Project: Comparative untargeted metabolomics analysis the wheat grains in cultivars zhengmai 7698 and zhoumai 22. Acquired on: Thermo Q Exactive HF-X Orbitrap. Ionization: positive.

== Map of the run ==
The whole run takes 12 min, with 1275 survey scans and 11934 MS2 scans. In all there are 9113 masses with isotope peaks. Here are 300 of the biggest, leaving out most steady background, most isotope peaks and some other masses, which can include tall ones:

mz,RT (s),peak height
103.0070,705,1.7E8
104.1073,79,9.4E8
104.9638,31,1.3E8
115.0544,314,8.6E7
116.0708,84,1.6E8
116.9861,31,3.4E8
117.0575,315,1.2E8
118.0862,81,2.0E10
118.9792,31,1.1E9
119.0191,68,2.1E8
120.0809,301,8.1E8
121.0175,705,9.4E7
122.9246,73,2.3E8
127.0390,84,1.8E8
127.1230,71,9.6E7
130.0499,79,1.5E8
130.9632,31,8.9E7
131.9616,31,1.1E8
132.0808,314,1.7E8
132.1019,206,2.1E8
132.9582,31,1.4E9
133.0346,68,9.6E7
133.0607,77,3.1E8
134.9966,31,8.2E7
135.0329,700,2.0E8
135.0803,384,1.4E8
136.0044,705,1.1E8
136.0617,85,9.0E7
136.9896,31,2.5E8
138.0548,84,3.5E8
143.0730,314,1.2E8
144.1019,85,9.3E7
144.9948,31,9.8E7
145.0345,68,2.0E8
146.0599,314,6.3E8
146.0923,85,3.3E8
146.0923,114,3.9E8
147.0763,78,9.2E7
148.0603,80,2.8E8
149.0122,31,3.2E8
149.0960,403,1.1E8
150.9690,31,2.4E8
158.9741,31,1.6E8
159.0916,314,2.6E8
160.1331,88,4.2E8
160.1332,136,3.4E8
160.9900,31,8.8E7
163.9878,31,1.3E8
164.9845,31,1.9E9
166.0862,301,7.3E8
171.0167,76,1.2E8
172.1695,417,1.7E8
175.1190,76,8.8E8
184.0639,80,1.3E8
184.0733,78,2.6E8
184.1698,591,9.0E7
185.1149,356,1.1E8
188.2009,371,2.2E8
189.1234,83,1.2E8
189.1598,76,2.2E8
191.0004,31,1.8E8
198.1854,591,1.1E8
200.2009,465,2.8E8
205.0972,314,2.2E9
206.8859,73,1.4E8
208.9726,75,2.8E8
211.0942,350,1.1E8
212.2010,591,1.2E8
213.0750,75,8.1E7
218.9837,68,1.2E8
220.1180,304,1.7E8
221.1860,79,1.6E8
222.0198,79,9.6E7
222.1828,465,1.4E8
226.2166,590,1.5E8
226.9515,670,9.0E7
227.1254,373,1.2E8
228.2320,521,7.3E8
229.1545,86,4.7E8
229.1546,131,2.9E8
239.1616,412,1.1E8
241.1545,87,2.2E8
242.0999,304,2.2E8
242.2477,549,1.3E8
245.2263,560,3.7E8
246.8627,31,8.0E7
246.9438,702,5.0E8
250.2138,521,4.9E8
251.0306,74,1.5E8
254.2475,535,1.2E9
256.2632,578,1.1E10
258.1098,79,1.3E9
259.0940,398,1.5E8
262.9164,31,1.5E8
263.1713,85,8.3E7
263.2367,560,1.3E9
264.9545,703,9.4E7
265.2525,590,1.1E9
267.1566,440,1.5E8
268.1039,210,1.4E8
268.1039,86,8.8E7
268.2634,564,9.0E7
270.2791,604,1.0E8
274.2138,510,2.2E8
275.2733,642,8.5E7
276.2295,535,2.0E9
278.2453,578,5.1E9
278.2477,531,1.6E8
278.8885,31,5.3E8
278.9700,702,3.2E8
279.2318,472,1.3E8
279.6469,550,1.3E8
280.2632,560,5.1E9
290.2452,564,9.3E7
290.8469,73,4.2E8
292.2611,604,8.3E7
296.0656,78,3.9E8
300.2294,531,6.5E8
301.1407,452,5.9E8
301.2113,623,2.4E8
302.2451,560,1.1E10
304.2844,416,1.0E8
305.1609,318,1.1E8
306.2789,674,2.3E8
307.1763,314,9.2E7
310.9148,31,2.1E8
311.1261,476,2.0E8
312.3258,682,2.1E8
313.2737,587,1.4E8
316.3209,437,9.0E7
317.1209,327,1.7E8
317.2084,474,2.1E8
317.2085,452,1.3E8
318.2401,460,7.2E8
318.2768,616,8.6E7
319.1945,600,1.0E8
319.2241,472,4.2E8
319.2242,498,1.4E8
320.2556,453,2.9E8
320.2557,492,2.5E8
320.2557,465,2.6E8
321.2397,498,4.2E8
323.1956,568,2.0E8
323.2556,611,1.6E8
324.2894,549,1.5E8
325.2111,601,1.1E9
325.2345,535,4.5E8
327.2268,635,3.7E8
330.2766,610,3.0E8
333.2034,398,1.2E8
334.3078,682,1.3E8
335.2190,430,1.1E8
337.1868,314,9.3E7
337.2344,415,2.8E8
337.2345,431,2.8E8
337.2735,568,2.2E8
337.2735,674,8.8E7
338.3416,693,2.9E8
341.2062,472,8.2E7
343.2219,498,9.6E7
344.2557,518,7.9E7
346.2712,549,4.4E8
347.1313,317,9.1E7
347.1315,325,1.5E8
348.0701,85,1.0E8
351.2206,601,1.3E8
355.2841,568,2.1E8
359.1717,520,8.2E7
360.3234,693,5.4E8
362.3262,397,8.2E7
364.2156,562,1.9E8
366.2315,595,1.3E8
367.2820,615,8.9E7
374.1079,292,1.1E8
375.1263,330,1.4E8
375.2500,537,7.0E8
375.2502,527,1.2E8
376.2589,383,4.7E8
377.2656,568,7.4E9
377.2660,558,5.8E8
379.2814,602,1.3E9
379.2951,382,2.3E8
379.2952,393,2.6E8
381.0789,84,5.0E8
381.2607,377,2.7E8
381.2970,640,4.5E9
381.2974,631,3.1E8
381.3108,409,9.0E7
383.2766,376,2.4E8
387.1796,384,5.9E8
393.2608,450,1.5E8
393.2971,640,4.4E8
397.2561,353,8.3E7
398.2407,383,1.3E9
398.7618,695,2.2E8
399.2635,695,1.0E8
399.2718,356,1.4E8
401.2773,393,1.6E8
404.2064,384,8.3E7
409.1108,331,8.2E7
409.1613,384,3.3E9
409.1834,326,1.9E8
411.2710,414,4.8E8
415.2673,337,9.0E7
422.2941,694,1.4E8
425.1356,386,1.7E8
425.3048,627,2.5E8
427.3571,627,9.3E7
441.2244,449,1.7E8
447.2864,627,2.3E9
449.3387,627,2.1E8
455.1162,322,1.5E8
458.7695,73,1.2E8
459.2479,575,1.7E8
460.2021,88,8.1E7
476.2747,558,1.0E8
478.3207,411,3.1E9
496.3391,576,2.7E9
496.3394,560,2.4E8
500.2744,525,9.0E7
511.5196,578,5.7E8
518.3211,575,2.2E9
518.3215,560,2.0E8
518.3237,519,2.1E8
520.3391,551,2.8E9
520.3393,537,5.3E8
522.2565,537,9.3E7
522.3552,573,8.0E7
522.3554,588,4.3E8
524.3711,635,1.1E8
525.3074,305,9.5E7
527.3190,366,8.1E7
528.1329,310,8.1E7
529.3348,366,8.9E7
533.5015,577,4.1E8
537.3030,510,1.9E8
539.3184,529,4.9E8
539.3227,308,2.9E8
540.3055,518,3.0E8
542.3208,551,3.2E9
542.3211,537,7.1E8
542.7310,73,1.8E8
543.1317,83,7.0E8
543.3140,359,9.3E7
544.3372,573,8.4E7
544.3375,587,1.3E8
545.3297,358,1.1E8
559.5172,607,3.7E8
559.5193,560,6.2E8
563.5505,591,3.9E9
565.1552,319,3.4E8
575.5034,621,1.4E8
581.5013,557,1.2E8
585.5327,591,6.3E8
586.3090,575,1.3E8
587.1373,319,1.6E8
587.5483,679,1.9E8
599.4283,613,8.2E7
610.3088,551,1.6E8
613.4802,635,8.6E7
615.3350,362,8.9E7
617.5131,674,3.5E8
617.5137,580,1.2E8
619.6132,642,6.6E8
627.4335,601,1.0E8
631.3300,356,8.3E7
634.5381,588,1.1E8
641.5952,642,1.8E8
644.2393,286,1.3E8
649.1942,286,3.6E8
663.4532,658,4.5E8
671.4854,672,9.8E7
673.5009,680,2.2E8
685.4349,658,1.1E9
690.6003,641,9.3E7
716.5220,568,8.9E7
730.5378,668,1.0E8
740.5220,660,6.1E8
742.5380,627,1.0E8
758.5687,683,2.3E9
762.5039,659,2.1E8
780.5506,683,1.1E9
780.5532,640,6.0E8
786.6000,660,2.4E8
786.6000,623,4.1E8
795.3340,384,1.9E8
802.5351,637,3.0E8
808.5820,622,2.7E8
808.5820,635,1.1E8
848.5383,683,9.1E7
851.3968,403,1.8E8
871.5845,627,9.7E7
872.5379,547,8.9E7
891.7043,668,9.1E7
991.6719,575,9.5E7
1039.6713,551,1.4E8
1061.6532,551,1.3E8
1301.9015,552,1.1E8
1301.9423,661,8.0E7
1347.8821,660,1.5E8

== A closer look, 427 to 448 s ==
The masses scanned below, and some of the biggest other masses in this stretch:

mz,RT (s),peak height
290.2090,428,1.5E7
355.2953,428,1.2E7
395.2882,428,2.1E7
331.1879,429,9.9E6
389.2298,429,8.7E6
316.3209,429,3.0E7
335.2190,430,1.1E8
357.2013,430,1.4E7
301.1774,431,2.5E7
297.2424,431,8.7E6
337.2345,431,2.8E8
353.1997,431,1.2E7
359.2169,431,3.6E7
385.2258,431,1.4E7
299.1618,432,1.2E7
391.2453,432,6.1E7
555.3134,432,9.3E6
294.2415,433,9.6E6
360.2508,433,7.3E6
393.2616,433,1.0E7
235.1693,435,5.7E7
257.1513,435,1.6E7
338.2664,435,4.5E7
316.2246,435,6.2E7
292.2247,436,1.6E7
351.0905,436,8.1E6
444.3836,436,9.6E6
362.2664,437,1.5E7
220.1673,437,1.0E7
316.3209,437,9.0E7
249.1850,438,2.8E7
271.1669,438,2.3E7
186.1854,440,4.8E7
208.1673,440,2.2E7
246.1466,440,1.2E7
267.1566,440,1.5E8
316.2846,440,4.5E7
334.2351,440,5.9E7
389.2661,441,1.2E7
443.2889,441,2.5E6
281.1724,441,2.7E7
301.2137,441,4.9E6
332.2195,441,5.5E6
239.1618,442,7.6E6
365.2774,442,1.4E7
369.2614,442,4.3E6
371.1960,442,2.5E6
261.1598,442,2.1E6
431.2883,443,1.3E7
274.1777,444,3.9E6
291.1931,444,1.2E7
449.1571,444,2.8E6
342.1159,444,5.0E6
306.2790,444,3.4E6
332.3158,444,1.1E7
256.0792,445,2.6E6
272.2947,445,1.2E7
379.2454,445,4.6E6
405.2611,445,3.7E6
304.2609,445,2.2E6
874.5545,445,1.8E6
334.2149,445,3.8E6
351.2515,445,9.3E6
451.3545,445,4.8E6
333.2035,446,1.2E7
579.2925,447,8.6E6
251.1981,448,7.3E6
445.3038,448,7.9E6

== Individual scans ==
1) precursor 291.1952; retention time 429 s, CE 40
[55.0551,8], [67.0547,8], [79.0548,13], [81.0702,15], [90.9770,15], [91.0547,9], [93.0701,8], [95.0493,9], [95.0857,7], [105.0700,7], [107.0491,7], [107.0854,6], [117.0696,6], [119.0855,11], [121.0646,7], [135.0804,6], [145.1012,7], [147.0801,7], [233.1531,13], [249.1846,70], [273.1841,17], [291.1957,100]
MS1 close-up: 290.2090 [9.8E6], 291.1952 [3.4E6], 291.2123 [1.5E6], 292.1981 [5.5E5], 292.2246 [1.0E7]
Best ion formula, uncertain: C18H27O3+. This scan alone may not settle the call.
Annotated peaks:
291.1957 precursor
249.1846 C16H25O2+ loss of C2H2O
147.0801 C10H11O+
145.1012 C11H13+
135.0804 C9H11O+
121.0646 C8H9O+
119.0855 C9H11+
117.0696 C9H9+
107.0854 C8H11+
107.0491 C7H7O+
105.0700 C8H9+
95.0857 C7H11+
95.0493 C6H7O+
93.0701 C7H9+
91.0547 C7H7+
81.0702 C6H9+
79.0548 C6H7+
67.0547 C5H7+
55.0551 C4H7+

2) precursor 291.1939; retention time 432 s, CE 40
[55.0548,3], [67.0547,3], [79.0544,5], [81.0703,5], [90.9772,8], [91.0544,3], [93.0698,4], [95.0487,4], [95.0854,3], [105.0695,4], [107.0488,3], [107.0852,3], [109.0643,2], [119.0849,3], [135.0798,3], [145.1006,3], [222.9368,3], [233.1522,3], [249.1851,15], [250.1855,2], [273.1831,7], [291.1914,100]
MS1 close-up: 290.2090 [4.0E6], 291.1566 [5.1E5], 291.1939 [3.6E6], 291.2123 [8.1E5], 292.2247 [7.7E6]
Precursor loses H2O to 273.1831, C2H2O to 249.1851. By mass alone: 95.0854 C7H11+, 93.0698 C7H9+, 91.0544 C7H7+, 81.0703 C6H9+, 79.0544 C6H7+, 67.0547 C5H7+, 55.0548 C4H7+.

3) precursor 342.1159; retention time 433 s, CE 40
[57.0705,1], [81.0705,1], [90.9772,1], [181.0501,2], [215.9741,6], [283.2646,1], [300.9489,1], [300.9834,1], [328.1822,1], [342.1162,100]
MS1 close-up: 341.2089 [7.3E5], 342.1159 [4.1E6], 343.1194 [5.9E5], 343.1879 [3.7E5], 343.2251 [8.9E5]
By mass alone: 81.0705 C6H9+, 57.0705 C4H9+.

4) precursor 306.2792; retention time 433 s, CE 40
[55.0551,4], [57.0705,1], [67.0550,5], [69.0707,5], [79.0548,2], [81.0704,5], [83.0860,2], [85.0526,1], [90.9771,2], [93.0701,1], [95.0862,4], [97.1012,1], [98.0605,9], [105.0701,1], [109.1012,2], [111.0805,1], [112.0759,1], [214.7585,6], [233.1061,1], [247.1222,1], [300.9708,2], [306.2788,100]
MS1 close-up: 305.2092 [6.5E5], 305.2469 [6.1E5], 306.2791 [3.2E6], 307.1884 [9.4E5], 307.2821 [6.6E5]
Likely formula C20H35NO ([M+H]+, ion C20H36NO+).
Annotated peaks:
306.2788 precursor
112.0759 C6H10NO+
111.0805 C7H11O+
109.1012 C8H13+
105.0701 C8H9+
98.0605 C5H8NO+
97.1012 C7H13+
95.0862 C7H11+
93.0701 C7H9+
83.0860 C6H11+
81.0704 C6H9+
79.0548 C6H7+
69.0707 C5H9+
67.0550 C5H7+
57.0705 C4H9+
55.0551 C4H7+

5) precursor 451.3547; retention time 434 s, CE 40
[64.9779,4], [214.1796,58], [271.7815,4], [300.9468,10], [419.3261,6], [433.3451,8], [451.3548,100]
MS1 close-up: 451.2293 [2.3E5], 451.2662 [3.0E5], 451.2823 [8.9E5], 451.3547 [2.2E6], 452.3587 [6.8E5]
Best ion formula, uncertain: C29H48NaO2+. This ion alone may not settle the call.

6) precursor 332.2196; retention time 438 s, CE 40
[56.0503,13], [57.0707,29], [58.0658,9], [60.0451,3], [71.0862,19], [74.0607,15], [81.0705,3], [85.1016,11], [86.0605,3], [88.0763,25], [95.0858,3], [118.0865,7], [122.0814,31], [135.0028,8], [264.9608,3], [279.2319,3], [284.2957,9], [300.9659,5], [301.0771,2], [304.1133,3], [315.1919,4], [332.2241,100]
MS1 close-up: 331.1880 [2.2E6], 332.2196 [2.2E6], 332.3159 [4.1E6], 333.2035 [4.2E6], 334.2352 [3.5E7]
Best ion formula, uncertain: C20H30NO3+. The spectrum may be mixed.
Annotated peaks:
332.2241 precursor
122.0814 C4H12NO3+
118.0865 C5H12NO2+
95.0858 C7H11+
88.0763 C4H10NO+
86.0605 C4H8NO+
85.1016 C6H13+
81.0705 C6H9+
74.0607 C3H8NO+
71.0862 C5H11+
60.0451 C2H6NO+
58.0658 C3H8N+
57.0707 C4H9+
56.0503 C3H6N+

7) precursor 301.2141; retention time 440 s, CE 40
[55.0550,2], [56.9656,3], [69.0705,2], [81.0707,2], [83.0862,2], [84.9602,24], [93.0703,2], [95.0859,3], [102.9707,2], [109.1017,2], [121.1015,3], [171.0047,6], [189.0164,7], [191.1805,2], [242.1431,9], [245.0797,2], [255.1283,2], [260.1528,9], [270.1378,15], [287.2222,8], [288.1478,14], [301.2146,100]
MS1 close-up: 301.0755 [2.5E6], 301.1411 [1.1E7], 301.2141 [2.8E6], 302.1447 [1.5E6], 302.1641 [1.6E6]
Composition C18H30NaO2+; not identified further. This ion alone may not settle the call. The spectrum may be mixed.

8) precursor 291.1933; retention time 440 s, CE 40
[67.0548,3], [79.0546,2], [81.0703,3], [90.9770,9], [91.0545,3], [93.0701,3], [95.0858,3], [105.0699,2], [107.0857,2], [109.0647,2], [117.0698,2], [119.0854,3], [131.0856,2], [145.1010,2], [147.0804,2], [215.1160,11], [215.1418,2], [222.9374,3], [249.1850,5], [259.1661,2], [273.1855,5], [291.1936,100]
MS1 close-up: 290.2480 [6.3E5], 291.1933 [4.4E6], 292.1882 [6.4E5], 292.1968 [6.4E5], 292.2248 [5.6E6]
By mass alone: 107.0857 C8H11+, 95.0858 C7H11+, 93.0701 C7H9+, 91.0545 C7H7+, 81.0703 C6H9+, 79.0546 C6H7+, 67.0548 C5H7+.

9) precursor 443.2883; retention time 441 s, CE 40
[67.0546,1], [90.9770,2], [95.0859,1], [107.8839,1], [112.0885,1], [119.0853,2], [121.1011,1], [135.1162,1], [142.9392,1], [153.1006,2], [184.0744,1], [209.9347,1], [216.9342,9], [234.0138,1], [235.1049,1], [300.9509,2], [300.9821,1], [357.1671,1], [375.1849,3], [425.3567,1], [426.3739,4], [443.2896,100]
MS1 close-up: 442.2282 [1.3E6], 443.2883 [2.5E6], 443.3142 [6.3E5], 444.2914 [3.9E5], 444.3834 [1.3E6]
By mass alone: 121.1011 C9H13+, 119.0853 C9H11+, 95.0859 C7H11+, 67.0546 C5H7+.

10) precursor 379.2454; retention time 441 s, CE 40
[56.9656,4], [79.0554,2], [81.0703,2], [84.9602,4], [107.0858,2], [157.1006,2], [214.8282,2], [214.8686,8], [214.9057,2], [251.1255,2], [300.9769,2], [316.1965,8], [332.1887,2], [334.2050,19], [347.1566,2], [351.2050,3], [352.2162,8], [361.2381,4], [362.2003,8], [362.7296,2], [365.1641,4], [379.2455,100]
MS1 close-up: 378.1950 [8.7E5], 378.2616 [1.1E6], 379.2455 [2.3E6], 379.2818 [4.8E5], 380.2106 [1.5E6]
Best ion formula, uncertain: C20H36NaO5+.

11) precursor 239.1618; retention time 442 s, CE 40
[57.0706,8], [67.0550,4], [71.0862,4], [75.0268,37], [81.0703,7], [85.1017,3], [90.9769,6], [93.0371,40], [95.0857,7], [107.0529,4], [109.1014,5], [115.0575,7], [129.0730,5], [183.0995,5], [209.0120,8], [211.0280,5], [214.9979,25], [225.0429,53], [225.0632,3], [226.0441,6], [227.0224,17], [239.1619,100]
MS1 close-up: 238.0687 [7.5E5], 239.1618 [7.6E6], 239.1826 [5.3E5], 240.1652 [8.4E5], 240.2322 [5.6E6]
Best ion formula, uncertain: C12H24NaO3+. This spectrum alone may not be enough to confirm it. Much of the strong signal is not assigned to this ion.

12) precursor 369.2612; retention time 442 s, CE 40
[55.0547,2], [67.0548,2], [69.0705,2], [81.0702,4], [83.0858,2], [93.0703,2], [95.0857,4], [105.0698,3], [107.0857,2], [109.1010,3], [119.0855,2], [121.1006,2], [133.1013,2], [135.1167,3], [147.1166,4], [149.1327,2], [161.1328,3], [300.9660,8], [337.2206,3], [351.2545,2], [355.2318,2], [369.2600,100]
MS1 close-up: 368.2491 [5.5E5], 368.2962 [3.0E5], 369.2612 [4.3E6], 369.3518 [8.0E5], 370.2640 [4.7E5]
By mass alone: 161.1328 C12H17+, 149.1327 C11H17+, 147.1166 C11H15+, 135.1167 C10H15+, 133.1013 C10H13+, 119.0855 C9H11+, 109.1010 C8H13+, 107.0857 C8H11+, 105.0698 C8H9+, 95.0857 C7H11+, 93.0703 C7H9+, 83.0858 C6H11+, 81.0702 C6H9+, 69.0705 C5H9+, 67.0548 C5H7+, 55.0547 C4H7+.

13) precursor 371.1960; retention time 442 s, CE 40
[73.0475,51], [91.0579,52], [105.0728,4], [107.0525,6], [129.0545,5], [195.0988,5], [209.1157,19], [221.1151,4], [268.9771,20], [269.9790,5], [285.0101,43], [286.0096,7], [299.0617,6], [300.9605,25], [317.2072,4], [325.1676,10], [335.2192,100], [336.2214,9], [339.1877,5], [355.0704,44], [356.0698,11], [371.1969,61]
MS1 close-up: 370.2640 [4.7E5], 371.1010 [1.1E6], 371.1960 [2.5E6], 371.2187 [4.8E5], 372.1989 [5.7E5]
Likely siloxane background ion. The spectrum may be mixed.

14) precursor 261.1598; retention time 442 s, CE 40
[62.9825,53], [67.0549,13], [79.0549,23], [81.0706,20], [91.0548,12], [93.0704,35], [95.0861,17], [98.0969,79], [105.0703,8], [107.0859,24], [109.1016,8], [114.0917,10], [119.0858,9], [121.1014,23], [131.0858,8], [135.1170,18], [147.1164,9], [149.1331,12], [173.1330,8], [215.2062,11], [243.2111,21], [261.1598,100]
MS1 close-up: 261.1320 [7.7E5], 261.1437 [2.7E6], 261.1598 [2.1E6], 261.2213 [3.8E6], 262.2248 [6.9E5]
Likely formula C15H20N2O2 ([M+H]+, ion C15H21N2O2+). The spectrum may be mixed.
Annotated peaks:
261.1598 precursor
173.1330 C13H17+ loss of C2H4N2O2
149.1331 C11H17+
147.1164 C11H15+
135.1170 C10H15+
131.0858 C10H11+
121.1014 C9H13+
119.0858 C9H11+
114.0917 C6H12NO+
109.1016 C8H13+
107.0859 C8H11+
105.0703 C8H9+
98.0969 C6H12N+
95.0861 C7H11+
93.0704 C7H9+
91.0548 C7H7+
81.0706 C6H9+
79.0549 C6H7+
67.0549 C5H7+

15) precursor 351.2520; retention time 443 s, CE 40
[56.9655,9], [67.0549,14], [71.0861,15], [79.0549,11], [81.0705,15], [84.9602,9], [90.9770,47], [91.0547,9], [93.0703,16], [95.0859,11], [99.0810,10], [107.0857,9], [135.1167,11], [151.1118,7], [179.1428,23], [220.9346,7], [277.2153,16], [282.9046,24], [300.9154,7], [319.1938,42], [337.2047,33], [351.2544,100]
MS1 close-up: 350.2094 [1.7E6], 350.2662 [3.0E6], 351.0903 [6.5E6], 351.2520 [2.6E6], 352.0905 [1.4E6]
By mass alone: 135.1167 C10H15+, 107.0857 C8H11+, 99.0810 C6H11O+, 95.0859 C7H11+, 93.0703 C7H9+, 91.0547 C7H7+, 81.0705 C6H9+, 79.0549 C6H7+, 71.0861 C5H11+, 67.0549 C5H7+. The spectrum may be mixed.

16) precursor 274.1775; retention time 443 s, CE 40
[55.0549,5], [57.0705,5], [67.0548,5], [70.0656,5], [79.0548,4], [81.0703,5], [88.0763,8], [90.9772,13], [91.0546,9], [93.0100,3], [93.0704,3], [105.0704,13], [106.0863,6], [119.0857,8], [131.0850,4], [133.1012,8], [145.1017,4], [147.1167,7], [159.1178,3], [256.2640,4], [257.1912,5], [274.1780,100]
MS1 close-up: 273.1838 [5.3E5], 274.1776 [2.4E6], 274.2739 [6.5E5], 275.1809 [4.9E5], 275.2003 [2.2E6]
Best ion formula, uncertain: C15H25NNaO2+.
Annotated peaks:
274.1780 precursor
159.1178 C12H15+
147.1167 C11H15+
145.1017 C11H13+
133.1012 C10H13+
131.0850 C10H11+
119.0857 C9H11+
106.0863 C4H12NO2+
105.0704 C8H9+
93.0704 C7H9+
91.0546 C7H7+
88.0763 C4H10NO+
81.0703 C6H9+
79.0548 C6H7+
70.0656 C4H8N+
67.0548 C5H7+
57.0705 C4H9+
55.0549 C4H7+

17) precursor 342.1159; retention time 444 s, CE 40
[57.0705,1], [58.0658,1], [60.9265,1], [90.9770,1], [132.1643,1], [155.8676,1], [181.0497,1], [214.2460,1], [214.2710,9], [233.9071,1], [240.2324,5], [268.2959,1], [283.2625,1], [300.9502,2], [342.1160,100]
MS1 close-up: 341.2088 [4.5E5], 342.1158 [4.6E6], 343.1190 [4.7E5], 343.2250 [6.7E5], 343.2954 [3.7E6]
By mass alone: 58.0658 C3H8N+, 57.0705 C4H9+.

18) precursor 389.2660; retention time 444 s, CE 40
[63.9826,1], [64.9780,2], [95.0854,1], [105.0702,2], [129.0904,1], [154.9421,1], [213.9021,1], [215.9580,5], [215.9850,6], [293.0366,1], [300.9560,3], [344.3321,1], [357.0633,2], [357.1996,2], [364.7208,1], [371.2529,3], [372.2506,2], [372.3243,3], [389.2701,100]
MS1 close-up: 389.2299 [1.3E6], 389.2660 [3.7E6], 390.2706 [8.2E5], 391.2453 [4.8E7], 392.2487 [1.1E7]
By mass alone: 105.0702 C8H9+, 95.0854 C7H11+.

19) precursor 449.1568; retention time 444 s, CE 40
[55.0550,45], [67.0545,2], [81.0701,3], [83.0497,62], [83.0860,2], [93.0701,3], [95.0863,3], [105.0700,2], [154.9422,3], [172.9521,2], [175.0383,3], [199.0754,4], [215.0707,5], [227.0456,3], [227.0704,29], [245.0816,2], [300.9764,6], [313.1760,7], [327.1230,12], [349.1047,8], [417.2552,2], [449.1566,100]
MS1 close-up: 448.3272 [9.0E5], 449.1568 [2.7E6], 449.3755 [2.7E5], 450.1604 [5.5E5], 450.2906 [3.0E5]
Likely formula C24H26O7 ([M+Na]+, ion C24H26NaO7+). Likely class: Coumarins and derivatives.
Candidates for C24H26O7 [M+Na]+, with the chance of each:
CC=C(C)C(=O)OC1c2c(ccc3ccc(=O)oc23)OC(C)(C)C1OC(=O)C(C)=CC: 17%
CC(C)=CC(=O)OC1c2c(ccc3ccc(=O)oc23)OC(C)(C)C1OC(=O)C=C(C)C: 13%
Calipteryxin, CC=C(C)C(=O)OC1C(OC(=O)C=C(C)C)c2c(ccc3ccc(=O)oc23)OC1(C)C: 10%
Decursidin, CC(C)=CC(=O)OC1c2cc3ccc(=O)oc3cc2OC(C)(C)C1OC(=O)C=C(C)C: 4%
CCC=CC(=O)OC1c2c(ccc3ccc(=O)oc23)OC(C)(C)C1OC(=O)C=CCC: 4%
none of these: 52%
Annotated peaks:
449.1566 precursor
349.1047 C19H18NaO5+
327.1230 C19H19O5+
227.0704 C14H11O3+
215.0707 C13H11O3+
199.0754 C13H11O2+
95.0863 C7H11+
93.0701 C7H9+
83.0497 C5H7O+
81.0701 C6H9+
55.0550 C4H7+

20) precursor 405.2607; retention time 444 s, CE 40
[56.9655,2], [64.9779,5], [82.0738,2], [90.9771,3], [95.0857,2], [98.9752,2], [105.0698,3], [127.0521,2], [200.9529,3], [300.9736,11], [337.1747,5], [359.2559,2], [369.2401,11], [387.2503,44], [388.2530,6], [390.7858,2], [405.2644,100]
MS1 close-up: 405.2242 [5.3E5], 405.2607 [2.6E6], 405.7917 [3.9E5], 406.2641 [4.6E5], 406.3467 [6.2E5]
Likely formula C22H38O5 ([M+Na]+, ion C22H38NaO5+). Likely class: Fatty Acyls.
Candidates for C22H38O5 [M+Na]+, with the chance of each:
misoprostol, CCCCC(C)(O)CC=CC1C(O)CC(=O)C1CCCCCCC(=O)OC: 26%
16,16-dimethyl Prostaglandin E1, CCCCC(C)(C)C(O)C=CC1C(O)CC(=O)C1CCCCCCC(=O)O: 9%
CC=C1CC(O)C(C=CC(O)CCCC(C)O)C1CCCCCCC(=O)O: 7%
1a,1b-dihomo Prostaglandin E1, CCCCCC(O)C=CC1C(O)CC(=O)C1CCCCCCCCC(=O)O: 6%
none of these: 52%
Annotated peaks:
405.2644 precursor
387.2503 C22H36NaO4+ loss of H2O
359.2559 C21H36NaO3+ loss of CH2O2
105.0698 C8H9+
95.0857 C7H11+

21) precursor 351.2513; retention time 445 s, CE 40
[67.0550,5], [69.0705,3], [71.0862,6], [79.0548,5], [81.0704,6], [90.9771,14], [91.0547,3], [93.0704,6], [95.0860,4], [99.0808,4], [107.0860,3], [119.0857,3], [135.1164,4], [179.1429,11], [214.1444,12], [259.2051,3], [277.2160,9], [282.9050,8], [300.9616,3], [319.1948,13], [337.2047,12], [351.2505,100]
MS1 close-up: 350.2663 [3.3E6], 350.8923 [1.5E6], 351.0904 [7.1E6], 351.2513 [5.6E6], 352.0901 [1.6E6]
By mass alone: 119.0857 C9H11+, 107.0860 C8H11+, 99.0808 C6H11O+, 95.0860 C7H11+, 93.0704 C7H9+, 91.0547 C7H7+, 81.0704 C6H9+, 79.0548 C6H7+, 71.0862 C5H11+, 69.0705 C5H9+, 67.0550 C5H7+. The spectrum may be mixed.

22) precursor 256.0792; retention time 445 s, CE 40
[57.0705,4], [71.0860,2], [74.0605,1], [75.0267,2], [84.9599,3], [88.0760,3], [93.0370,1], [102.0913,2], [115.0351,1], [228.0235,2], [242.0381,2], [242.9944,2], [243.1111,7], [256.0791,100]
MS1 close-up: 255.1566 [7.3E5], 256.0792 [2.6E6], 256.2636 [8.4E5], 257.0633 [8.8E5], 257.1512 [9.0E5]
By mass alone: 102.0913 C5H12NO+, 88.0760 C4H10NO+, 74.0605 C3H8NO+, 71.0860 C5H11+, 57.0705 C4H9+.

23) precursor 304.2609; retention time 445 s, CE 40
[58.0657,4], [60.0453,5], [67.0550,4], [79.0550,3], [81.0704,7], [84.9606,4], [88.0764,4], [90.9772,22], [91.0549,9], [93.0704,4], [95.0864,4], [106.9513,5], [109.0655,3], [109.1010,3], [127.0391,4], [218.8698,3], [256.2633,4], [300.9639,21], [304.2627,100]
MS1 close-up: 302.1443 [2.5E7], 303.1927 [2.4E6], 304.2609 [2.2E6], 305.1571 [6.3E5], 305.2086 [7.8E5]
Composition C18H35NNaO+; not identified further. This ion alone may not settle the call.

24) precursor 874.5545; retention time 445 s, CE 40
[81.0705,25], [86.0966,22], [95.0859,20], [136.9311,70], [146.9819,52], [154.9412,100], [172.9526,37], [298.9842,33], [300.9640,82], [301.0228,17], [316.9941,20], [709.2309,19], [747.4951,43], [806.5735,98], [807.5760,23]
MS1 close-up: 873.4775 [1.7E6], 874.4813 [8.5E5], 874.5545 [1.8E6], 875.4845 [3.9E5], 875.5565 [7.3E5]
By mass alone: 95.0859 C7H11+, 86.0966 C5H12N+, 81.0705 C6H9+.

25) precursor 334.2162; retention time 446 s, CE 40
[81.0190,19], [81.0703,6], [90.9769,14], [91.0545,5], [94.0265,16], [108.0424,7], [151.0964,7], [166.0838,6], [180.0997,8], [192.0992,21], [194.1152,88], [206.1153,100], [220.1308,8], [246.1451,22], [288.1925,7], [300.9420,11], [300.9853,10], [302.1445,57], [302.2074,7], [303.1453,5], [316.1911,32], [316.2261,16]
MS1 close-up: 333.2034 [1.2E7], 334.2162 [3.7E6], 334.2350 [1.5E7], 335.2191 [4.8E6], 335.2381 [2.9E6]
By mass alone: 91.0545 C7H7+, 81.0703 C6H9+. The spectrum may be mixed.

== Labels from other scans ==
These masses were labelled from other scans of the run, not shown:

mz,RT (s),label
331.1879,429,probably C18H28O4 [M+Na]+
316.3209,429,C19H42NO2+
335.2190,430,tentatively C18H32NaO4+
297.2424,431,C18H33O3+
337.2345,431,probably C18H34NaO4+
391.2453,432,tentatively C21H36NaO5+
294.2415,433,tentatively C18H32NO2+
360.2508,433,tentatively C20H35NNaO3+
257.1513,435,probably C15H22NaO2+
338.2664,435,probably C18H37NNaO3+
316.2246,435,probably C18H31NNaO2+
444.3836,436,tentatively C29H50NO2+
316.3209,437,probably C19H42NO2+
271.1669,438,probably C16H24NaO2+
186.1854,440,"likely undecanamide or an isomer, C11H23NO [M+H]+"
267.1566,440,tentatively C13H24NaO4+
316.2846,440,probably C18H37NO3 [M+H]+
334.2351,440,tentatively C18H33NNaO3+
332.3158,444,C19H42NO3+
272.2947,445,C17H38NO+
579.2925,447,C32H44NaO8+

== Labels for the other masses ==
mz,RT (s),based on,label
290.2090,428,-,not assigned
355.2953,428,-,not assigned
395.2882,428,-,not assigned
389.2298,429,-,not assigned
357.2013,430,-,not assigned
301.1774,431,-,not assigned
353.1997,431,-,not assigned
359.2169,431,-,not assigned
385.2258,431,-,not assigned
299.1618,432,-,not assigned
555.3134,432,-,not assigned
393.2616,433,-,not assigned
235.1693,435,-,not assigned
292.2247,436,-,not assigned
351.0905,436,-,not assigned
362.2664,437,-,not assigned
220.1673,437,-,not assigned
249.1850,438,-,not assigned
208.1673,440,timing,probably [M+Na]+ of the molecule that gives 186.1854 (likely undecanamide or an isomer)
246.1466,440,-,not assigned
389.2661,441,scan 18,not assigned
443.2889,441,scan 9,not assigned
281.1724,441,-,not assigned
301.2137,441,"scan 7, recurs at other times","probably C18H30NaO2+ (the spectrum may be mixed) (perhaps background, or a peak's tail)"
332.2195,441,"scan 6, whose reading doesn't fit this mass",not assigned
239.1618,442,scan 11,tentatively C12H24NaO3+ (the spectrum may be mixed)
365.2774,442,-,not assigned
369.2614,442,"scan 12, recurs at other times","not assigned (perhaps background, or a peak's tail)"
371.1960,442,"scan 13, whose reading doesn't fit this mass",not assigned
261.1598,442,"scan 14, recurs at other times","probably C15H20N2O2 [M+H]+ (the spectrum may be mixed) (perhaps background, or a peak's tail)"
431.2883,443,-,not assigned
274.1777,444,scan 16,tentatively C15H25NNaO2+
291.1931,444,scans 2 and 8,not assigned
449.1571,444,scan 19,probably C24H26O7 [M+Na]+
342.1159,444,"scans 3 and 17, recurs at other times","not assigned (perhaps background, or a peak's tail)"
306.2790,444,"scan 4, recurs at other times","probably C20H35NO [M+H]+ (perhaps background, or a peak's tail)"
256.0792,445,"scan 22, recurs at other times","not assigned (perhaps background, or a peak's tail)"
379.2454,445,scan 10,tentatively C20H36NaO5+
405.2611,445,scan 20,probably C22H38O5 [M+Na]+
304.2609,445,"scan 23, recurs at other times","probably C18H35NNaO+ (perhaps background, or a peak's tail)"
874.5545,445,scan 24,not assigned
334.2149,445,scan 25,not assigned
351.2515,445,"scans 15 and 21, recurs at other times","not assigned (perhaps background, or a peak's tail)"
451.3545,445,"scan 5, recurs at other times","tentatively C29H48NaO2+ (perhaps background, or a peak's tail)"
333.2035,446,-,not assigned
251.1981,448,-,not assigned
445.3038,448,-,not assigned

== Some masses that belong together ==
- At 440 s, 2 masses probably come from one molecule, likely undecanamide or an isomer (C11H23NO): 186.1854 [M+H]+ and 208.1673 [M+Na]+.